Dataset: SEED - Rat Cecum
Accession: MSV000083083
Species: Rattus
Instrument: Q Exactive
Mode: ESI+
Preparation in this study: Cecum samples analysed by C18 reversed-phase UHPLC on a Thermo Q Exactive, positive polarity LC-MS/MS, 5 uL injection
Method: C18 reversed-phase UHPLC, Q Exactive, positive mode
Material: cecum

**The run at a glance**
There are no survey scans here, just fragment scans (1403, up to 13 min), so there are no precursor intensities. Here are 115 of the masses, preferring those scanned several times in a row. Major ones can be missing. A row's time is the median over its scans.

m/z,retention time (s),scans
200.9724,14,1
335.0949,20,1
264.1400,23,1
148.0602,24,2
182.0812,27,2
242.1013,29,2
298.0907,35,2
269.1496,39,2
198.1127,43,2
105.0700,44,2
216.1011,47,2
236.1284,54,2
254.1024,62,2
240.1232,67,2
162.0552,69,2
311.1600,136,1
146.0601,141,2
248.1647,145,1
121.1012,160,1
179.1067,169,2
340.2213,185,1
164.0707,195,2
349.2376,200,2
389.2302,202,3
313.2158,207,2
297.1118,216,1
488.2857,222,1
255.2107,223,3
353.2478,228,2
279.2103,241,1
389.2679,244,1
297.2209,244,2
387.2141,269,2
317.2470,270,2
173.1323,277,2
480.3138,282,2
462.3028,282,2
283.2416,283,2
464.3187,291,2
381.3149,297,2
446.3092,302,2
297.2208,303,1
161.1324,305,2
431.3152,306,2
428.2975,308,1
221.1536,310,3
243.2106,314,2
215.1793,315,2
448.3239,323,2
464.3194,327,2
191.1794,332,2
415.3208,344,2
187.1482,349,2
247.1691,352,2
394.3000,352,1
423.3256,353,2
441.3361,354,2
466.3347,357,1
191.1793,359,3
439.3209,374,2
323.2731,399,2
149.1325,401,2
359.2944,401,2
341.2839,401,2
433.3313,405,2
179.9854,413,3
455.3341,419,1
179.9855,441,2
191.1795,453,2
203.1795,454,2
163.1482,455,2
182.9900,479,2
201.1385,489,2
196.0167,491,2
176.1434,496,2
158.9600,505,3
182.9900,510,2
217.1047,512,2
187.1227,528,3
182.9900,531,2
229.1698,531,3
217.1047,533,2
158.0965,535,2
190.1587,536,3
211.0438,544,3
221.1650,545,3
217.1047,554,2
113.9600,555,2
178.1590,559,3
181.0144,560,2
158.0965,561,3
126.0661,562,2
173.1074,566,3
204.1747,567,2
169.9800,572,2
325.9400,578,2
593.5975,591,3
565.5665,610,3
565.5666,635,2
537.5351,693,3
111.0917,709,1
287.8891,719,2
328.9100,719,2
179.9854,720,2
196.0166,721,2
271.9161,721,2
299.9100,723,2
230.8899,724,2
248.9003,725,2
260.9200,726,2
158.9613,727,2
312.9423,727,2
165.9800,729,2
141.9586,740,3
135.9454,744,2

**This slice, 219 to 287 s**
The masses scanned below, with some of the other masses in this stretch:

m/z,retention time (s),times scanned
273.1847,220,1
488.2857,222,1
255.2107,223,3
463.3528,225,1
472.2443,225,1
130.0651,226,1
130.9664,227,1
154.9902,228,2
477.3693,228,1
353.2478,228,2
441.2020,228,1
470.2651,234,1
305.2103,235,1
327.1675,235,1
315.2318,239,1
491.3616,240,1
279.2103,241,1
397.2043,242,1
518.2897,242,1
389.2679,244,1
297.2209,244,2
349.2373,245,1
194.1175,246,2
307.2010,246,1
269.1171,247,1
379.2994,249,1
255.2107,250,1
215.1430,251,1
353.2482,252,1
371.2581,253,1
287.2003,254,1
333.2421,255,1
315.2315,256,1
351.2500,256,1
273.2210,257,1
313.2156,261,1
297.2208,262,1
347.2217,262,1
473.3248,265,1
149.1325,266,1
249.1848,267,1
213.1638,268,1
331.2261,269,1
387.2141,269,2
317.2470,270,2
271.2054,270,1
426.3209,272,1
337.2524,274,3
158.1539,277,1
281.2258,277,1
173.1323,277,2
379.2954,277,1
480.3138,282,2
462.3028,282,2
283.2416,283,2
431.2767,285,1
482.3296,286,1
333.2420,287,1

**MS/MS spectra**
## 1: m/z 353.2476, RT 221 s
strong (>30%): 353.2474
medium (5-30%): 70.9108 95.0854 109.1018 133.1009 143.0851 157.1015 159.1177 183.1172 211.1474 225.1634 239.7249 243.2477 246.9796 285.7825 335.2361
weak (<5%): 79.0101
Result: Composition C24H33O2+; not identified further. Estimated probability 0.97.
Annotated peaks: 95.0854: C7H11+; 109.1018: C8H13+; 133.1009: C10H13+; 143.0851: C11H11+; 157.1015: C12H13+; 159.1177: C12H15+; 183.1172: C14H15+; 211.1474: C16H19+; 225.1634: C17H21+; 335.2361: C24H31O+ (H2O lost); 353.2474: precursor

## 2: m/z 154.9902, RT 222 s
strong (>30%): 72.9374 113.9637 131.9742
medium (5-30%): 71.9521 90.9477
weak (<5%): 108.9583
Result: Likely inorganic or metal-containing ion. Estimated probability 0.80.

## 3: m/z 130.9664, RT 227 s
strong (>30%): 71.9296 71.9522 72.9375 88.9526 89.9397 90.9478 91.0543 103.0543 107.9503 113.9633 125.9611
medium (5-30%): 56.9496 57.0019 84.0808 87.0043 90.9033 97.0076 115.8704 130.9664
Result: Likely inorganic or metal-containing ion. Estimated probability 0.80.

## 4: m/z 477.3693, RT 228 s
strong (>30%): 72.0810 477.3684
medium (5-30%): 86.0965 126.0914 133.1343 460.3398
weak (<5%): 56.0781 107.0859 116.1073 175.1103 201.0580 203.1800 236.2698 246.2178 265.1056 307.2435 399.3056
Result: C28H49N2O4+; most likely C28H48N2O4 as [M+H]+. No structure assigned. Estimated probability 0.75.
Candidates for C28H48N2O4 [M+H]+, with the chance of each: CC(CCC(=O)NCCCCN)C1CCC2C3C(=O)C(O)C4CC(O)CCC4(C)C3CCC12C (in silico) (11%); CC(CCC(=O)NCCCCN)C1CCC2C3C(O)CC4CC(=O)CCC4(C)C3CC(O)C12C (in silico) (5%); other (84%)
Annotated peaks: 72.0810: C4H10N+; 86.0965: C5H12N+; 107.0859: C8H11+; 116.1073: C6H14NO+; 126.0914: C7H12NO+; 133.1343: C6H17N2O+; 203.1800: C15H23+; 477.3684: precursor

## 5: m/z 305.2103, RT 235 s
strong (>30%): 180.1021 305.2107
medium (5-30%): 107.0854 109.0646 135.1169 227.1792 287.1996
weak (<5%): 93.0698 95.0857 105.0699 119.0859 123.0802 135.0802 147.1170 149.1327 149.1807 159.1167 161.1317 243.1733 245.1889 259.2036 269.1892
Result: C19H29O3+; most likely C19H28O3 as [M+H]+. No structure assigned. Estimated probability 0.81.
Candidates for C19H28O3 [M+H]+, with the chance of each: CC12CCC(=O)C=C1CCC1C2CCC2(C)C1CCC2(O)O (7%); CC1=CC(=O)CC2C1(C)CCC1CC(CC(=O)O)CCC12C (5%); CC12CCC3C(CCC4=CC(=O)CCC43C)C1C(O)(O)CC2 (3%); other (85%)
Annotated peaks: 93.0698: C7H9+; 95.0857: C7H11+; 105.0699: C8H9+; 107.0854: C8H11+; 109.0646: C7H9O+; 119.0859: C9H11+; 123.0802: C8H11O+; 135.0802: C9H11O+; 135.1169: C10H15+; 147.1170: C11H15+; 149.1327: C11H17+; 159.1167: C12H15+; 161.1317: C12H17+; 227.1792: C17H23+ (C2H6O3 lost); 269.1892: C19H25O+ (2 H2O lost); 287.1996: C19H27O2+ (H2O lost); 305.2107: precursor

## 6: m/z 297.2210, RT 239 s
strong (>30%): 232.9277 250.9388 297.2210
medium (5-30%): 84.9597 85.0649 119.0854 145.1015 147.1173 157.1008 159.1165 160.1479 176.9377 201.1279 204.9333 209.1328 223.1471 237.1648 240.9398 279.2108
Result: Composition C21H29O+; not identified further. This scan alone may not settle the call.

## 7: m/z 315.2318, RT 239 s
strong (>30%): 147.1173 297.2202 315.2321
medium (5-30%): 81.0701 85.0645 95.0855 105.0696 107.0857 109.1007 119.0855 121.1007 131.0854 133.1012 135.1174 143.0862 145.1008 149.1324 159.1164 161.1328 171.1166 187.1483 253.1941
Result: Composition C21H31O2+; not identified further. Estimated probability 1.00. Class: Steroids and steroid derivatives.
Annotated peaks: 81.0701: C6H9+; 85.0645: C5H9O+; 95.0855: C7H11+; 105.0696: C8H9+; 107.0857: C8H11+; 109.1007: C8H13+; 119.0855: C9H11+; 121.1007: C9H13+; 131.0854: C10H11+; 133.1012: C10H13+; 135.1174: C10H15+; 143.0862: C11H11+; 145.1008: C11H13+; 147.1173: C11H15+; 149.1324: C11H17+; 159.1164: C12H15+; 161.1328: C12H17+; 171.1166: C13H15+; 187.1483: C14H19+; 253.1941: C19H25+ (C2H6O2 lost); 297.2202: C21H29O+ (H2O lost); 315.2321: precursor

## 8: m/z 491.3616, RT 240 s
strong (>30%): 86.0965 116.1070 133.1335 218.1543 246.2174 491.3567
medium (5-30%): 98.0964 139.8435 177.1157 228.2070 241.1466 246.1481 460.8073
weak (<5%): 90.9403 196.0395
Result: By mass alone: 133.1335 C6H17N2O+, 116.1070 C6H14NO+, 98.0964 C6H12N+, 86.0965 C5H12N+. No formula scored well. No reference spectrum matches.

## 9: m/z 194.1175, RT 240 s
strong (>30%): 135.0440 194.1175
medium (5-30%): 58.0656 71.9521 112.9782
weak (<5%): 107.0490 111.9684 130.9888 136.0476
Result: C11H16NO2+; most likely C11H16NO2 as [M]+. No structure assigned. Estimated probability 0.81.
Candidates for C11H16NO2 [M]+, with the chance of each: (4-carboxyphenyl)methyl-trimethylazanium, C[N+](C)(C)Cc1ccc(C(=O)O)cc1 (48%); (3-carboxyphenyl)methyl-trimethylazanium, C[N+](C)(C)Cc1cccc(C(=O)O)c1 (3%); other (49%)
Annotated peaks: 58.0656: C3H8N+; 135.0440: C8H7O2+ (C3H9N lost); 194.1175: precursor

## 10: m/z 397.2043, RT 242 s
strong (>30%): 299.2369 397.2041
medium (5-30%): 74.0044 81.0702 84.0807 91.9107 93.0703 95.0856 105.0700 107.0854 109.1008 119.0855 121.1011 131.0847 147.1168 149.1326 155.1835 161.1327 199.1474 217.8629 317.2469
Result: Precursor loses SO3 to 317.2469. By mass alone: 161.1327 C12H17+, 149.1326 C11H17+, 147.1168 C11H15+, 121.1011 C9H13+, 119.0855 C9H11+, 109.1008 C8H13+, 107.0854 C8H11+, 105.0700 C8H9+, 95.0856 C7H11+, 93.0703 C7H9+, 84.0807 C5H10N+, 81.0702 C6H9+. No formula scored well. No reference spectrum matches.

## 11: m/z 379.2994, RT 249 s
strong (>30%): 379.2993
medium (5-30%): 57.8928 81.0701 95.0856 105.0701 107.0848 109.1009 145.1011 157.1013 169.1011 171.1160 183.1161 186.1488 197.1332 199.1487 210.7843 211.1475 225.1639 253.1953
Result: Composition C27H39O+; not identified further. Estimated probability 1.00.
Candidates for C27H42O3 [M+H-2H2O]+, with the chance of each: CC(CCCC(C)C1CCC2C3=CC=C4CC(O)CCC4(C)C3CCC21C)C(=O)O (7%); CC(CCC(=O)C(C)(C)O)C1CCC2C3=CC=C4CCCC(O)C4(C)C3CCC21C (5%); CC(CCC(=O)C(C)(C)O)C1CCC2C3=CC=C4CC(O)CCC4(C)C3CCC21C (4%); other (84%)
Annotated peaks: 81.0701: C6H9+; 95.0856: C7H11+; 105.0701: C8H9+; 107.0848: C8H11+; 109.1009: C8H13+; 145.1011: C11H13+; 157.1013: C12H13+; 169.1011: C13H13+; 171.1160: C13H15+; 183.1161: C14H15+; 197.1332: C15H17+; 199.1487: C15H19+; 211.1475: C16H19+; 225.1639: C17H21+; 253.1953: C19H25+; 379.2993: precursor

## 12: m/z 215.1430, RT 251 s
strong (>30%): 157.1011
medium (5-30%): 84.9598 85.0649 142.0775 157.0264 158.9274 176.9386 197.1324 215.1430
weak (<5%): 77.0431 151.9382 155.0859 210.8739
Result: Composition C15H19O+; not identified further. Estimated probability 1.00.
Annotated peaks: 85.0649: C5H9O+; 157.1011: C12H13+ (C3H6O lost); 197.1324: C15H17+ (H2O lost); 215.1430: precursor

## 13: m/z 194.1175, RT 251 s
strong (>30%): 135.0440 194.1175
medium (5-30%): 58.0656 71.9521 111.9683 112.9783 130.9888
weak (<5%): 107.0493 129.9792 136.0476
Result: C11H16NO2+; most likely C11H16NO2 as [M]+. No structure assigned. Estimated probability 0.81.
Candidates for C11H16NO2 [M]+, with the chance of each: (4-carboxyphenyl)methyl-trimethylazanium, C[N+](C)(C)Cc1ccc(C(=O)O)cc1 (48%); (3-carboxyphenyl)methyl-trimethylazanium, C[N+](C)(C)Cc1cccc(C(=O)O)c1 (3%); other (49%)
Annotated peaks: 58.0656: C3H8N+; 107.0493: C7H7O+ (C4H9NO lost); 135.0440: C8H7O2+ (C3H9N lost); 194.1175: precursor

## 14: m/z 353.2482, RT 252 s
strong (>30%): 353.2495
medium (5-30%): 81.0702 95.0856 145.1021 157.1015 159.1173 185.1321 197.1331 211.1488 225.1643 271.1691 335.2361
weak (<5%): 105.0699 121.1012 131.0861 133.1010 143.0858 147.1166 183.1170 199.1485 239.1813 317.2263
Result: Composition C24H33O2+; not identified further. Estimated probability 0.99.
Annotated peaks: 81.0702: C6H9+; 95.0856: C7H11+; 105.0699: C8H9+; 121.1012: C9H13+; 131.0861: C10H11+; 133.1010: C10H13+; 143.0858: C11H11+; 145.1021: C11H13+; 147.1166: C11H15+; 157.1015: C12H13+; 159.1173: C12H15+; 183.1170: C14H15+; 185.1321: C14H17+; 197.1331: C15H17+; 199.1485: C15H19+; 211.1488: C16H19+; 225.1643: C17H21+; 271.1691: C18H23O2+ (C6H10 lost); 317.2263: C24H29+ (2 H2O lost); 335.2361: C24H31O+ (H2O lost); 353.2495: precursor

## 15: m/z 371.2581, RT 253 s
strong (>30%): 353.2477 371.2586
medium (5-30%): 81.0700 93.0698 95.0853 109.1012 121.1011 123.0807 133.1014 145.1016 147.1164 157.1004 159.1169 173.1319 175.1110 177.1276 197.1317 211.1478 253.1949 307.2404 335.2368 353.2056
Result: Composition C24H35O3+; not identified further. Estimated probability 1.00.
Annotated peaks: 81.0700: C6H9+; 93.0698: C7H9+; 95.0853: C7H11+; 109.1012: C8H13+; 121.1011: C9H13+; 123.0807: C8H11O+; 133.1014: C10H13+; 145.1016: C11H13+; 147.1164: C11H15+; 157.1004: C12H13+; 159.1169: C12H15+; 173.1319: C13H17+; 175.1110: C12H15O+; 177.1276: C12H17O+; 197.1317: C15H17+; 211.1478: C16H19+; 253.1949: C19H25+; 335.2368: C24H31O+ (2 H2O lost); 353.2477: C24H33O2+ (H2O lost); 371.2586: precursor

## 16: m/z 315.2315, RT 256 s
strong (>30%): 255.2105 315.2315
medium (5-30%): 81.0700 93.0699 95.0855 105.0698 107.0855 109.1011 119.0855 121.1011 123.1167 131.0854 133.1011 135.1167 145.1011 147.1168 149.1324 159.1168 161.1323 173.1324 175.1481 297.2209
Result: Composition C21H31O2+; not identified further. Estimated probability 1.00.
Annotated peaks: 81.0700: C6H9+; 93.0699: C7H9+; 95.0855: C7H11+; 105.0698: C8H9+; 107.0855: C8H11+; 109.1011: C8H13+; 119.0855: C9H11+; 121.1011: C9H13+; 123.1167: C9H15+; 131.0854: C10H11+; 133.1011: C10H13+; 135.1167: C10H15+; 145.1011: C11H13+; 147.1168: C11H15+; 149.1324: C11H17+; 159.1168: C12H15+; 161.1323: C12H17+; 173.1324: C13H17+; 175.1481: C13H19+; 255.2105: C19H27+ (C2H4O2 lost); 297.2209: C21H29O+ (H2O lost); 315.2315: precursor

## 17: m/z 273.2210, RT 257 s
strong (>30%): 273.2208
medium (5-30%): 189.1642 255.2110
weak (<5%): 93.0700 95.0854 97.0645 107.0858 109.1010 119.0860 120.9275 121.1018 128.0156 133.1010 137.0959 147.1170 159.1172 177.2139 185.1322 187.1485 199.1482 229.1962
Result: Composition C19H29O+; not identified further. Estimated probability 1.00.
Annotated peaks: 93.0700: C7H9+; 95.0854: C7H11+; 97.0645: C6H9O+; 107.0858: C8H11+; 109.1010: C8H13+; 119.0860: C9H11+; 121.1018: C9H13+; 133.1010: C10H13+; 137.0959: C9H13O+; 147.1170: C11H15+; 159.1172: C12H15+; 185.1322: C14H17+ (C5H12O lost); 187.1485: C14H19+ (C5H10O lost); 189.1642: C14H21+ (C5H8O lost); 199.1482: C15H19+ (C4H10O lost); 255.2110: C19H27+ (H2O lost); 273.2208: precursor

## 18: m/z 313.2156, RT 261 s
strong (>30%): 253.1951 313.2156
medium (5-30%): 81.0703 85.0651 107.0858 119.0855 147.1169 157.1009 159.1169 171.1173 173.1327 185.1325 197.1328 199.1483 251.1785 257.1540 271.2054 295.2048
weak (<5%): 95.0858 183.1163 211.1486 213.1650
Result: Composition C21H29O2+; not identified further. Estimated probability 1.00.
Candidates, with the chance of each: dydrogesterone, CC(=O)C1CCC2C3C=CC4=CC(=O)CCC4(C)C3CCC12C as [M+H]+ (10%); 11alpha,12alpha-Epoxy-5beta-pregnane-3,20-dione, CC(=O)C1CCC2C3CCC4CC(=O)CCC4(C)C3C3OC3C12C as [M+H-H2O]+ (7%); CC(=O)C1CCC2C3=CCC4CC(=O)CCC4(C)C3CC(O)C12C as [M+H-H2O]+ (in silico) (3%); other (80%)
Annotated peaks: 81.0703: C6H9+; 85.0651: C5H9O+; 95.0858: C7H11+; 107.0858: C8H11+; 119.0855: C9H11+; 147.1169: C11H15+; 157.1009: C12H13+; 159.1169: C12H15+; 171.1173: C13H15+; 173.1327: C13H17+; 183.1163: C14H15+; 185.1325: C14H17+; 197.1328: C15H17+; 199.1483: C15H19+; 211.1486: C16H19+; 251.1785: C19H23+ (C2H6O2 lost); 253.1951: C19H25+ (C2H4O2 lost); 257.1540: C17H21O2+ (C4H8 lost); 271.2054: C19H27O+ (C2H2O lost); 295.2048: C21H27O+ (H2O lost); 313.2156: precursor

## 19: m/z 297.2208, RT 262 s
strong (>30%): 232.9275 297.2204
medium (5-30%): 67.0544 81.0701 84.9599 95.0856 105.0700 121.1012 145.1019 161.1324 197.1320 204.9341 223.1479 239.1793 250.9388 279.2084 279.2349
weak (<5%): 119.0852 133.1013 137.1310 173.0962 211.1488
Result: Composition C21H29O+; not identified further. Estimated probability 0.92.
Candidates, with the chance of each: progesterone, CC(=O)C1CCC2C3CCC4=CC(=O)CCC4(C)C3CCC12C as [M+H-H2O]+ (6%); CC12CCC=CC1=CCC1C2CCC2(C)C(=CC=O)CCC12 as [M+H]+ (4%); other (90%)
Annotated peaks: 67.0544: C5H7+; 81.0701: C6H9+; 95.0856: C7H11+; 105.0700: C8H9+; 119.0852: C9H11+; 121.1012: C9H13+; 133.1013: C10H13+; 145.1019: C11H13+; 161.1324: C12H17+; 173.0962: C12H13O+; 197.1320: C15H17+; 211.1488: C16H19+ (C5H10O lost); 223.1479: C17H19+ (C4H10O lost); 239.1793: C18H23+ (C3H6O lost); 297.2204: precursor

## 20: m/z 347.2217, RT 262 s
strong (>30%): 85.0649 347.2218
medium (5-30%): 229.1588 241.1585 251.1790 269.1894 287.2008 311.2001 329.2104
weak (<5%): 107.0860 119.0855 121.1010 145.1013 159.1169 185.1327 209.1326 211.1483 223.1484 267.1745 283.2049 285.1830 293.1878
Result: Composition C21H31O4+; not identified further. Estimated probability 1.00.
Annotated peaks: 85.0649: C5H9O+; 107.0860: C8H11+; 119.0855: C9H11+; 145.1013: C11H13+; 229.1588: C16H21O+; 241.1585: C17H21O+; 251.1790: C19H23+; 267.1745: C19H23O+; 269.1894: C19H25O+ (C2H6O3 lost); 283.2049: C20H27O+ (CH2O2 + H2O lost); 287.2008: C19H27O2+ (C2H4O2 lost); 311.2001: C21H27O2+ (2 H2O lost); 329.2104: C21H29O3+ (H2O lost); 347.2218: precursor

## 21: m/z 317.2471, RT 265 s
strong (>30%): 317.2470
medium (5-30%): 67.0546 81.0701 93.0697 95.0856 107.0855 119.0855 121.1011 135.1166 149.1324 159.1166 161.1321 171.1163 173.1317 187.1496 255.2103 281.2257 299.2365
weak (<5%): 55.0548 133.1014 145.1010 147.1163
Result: Composition C21H33O2+; not identified further. Estimated probability 1.00. Class: Steroids and steroid derivatives.
Candidates for C21H32O2 [M+H]+, with the chance of each: CC(=O)C1=CCC2C3CCC4CC(O)CCC4(C)C3CCC12C (23%); CC(=O)C1CC(=O)C2C3CCC4CCCCC4(C)C3CCC12C (3%); other (74%)
Annotated peaks: 55.0548: C4H7+; 67.0546: C5H7+; 81.0701: C6H9+; 93.0697: C7H9+; 95.0856: C7H11+; 107.0855: C8H11+; 119.0855: C9H11+; 121.1011: C9H13+; 133.1014: C10H13+; 135.1166: C10H15+; 145.1010: C11H13+; 147.1163: C11H15+; 149.1324: C11H17+; 159.1166: C12H15+; 161.1321: C12H17+; 171.1163: C13H15+; 173.1317: C13H17+; 255.2103: C19H27+ (C2H6O2 lost); 281.2257: C21H29+ (2 H2O lost); 299.2365: C21H31O+ (H2O lost); 317.2470: precursor

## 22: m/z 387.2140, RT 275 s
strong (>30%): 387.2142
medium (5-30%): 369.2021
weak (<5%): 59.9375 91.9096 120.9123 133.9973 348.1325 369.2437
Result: Tentative composition C21H32NaO5+.

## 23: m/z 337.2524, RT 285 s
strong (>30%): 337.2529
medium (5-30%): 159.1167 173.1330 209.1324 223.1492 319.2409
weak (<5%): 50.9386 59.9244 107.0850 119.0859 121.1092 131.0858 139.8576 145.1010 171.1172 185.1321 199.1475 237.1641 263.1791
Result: Composition C24H33O+; not identified further. Estimated probability 0.96.
Candidates, with the chance of each: C#CC1(O)CCC2C3CC=C4C=C(C)CCC4C3C(O)(CC)CC21CC as [M+H-H2O]+ (13%); C=C1C(=CC=C2CCCC3(C)C(CCC(C)(C)O)=CCC23)CC(O)CC1O as [M+H-2H2O]+ (4%); other (83%)
Annotated peaks: 107.0850: C8H11+; 119.0859: C9H11+; 131.0858: C10H11+; 145.1010: C11H13+; 159.1167: C12H15+; 171.1172: C13H15+; 173.1330: C13H17+; 185.1321: C14H17+; 199.1475: C15H19+; 209.1324: C16H17+; 237.1641: C18H21+; 263.1791: C20H23+ (C4H10O lost); 319.2409: C24H31+ (H2O lost); 337.2529: precursor

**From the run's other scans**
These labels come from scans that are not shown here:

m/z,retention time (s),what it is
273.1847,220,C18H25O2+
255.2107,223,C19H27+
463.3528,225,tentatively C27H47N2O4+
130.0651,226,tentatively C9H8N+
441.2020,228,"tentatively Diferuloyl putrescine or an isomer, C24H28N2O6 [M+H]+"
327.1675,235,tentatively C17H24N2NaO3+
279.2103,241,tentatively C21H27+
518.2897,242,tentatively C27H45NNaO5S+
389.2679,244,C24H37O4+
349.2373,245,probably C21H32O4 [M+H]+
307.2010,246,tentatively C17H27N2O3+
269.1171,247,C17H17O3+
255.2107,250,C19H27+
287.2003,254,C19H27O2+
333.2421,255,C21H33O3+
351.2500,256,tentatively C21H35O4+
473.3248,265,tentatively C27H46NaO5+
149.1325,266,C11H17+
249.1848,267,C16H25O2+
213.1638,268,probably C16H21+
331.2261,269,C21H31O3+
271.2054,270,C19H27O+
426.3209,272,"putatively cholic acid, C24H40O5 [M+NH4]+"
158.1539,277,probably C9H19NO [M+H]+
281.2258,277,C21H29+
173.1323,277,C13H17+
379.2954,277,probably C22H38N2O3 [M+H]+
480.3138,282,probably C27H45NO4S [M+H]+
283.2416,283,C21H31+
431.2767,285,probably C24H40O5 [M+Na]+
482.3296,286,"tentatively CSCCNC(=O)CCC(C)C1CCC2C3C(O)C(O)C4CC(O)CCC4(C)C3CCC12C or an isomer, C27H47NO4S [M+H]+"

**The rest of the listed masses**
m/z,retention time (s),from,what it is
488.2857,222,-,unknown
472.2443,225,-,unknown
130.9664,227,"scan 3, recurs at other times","probably an inorganic or metal-containing ion (perhaps background, or a peak's tail)"
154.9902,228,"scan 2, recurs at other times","probably an inorganic or metal-containing ion (perhaps background, or a peak's tail)"
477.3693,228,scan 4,probably C28H48N2O4 [M+H]+
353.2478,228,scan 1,C24H33O2+
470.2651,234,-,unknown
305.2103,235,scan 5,probably C19H28O3 [M+H]+
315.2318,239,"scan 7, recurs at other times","C21H31O2+ (perhaps background, or a peak's tail)"
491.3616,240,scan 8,unknown
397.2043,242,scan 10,unknown
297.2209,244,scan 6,probably C21H29O+
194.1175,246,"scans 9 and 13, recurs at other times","probably C11H16NO2 [M]+ (perhaps background, or a peak's tail)"
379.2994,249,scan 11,C27H39O+
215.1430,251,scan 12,C15H19O+
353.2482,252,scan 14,C24H33O2+
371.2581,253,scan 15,C24H35O3+
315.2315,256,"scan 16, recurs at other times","C21H31O2+ (perhaps background, or a peak's tail)"
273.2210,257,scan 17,C19H29O+
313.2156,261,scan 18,C21H29O2+
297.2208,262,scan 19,C21H29O+
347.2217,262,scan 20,C21H31O4+
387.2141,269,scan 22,tentatively C21H32NaO5+
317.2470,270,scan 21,C21H33O2+
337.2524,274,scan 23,C24H33O+
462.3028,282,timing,probably [M+H-H2O]+ of the molecule that gives 480.3138 (C27H45NO4S)
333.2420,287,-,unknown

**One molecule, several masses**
- At 282 s, 2 masses probably come from one molecule, C27H45NO4S: 480.3138 [M+H]+ and 462.3028 [M+H-H2O]+.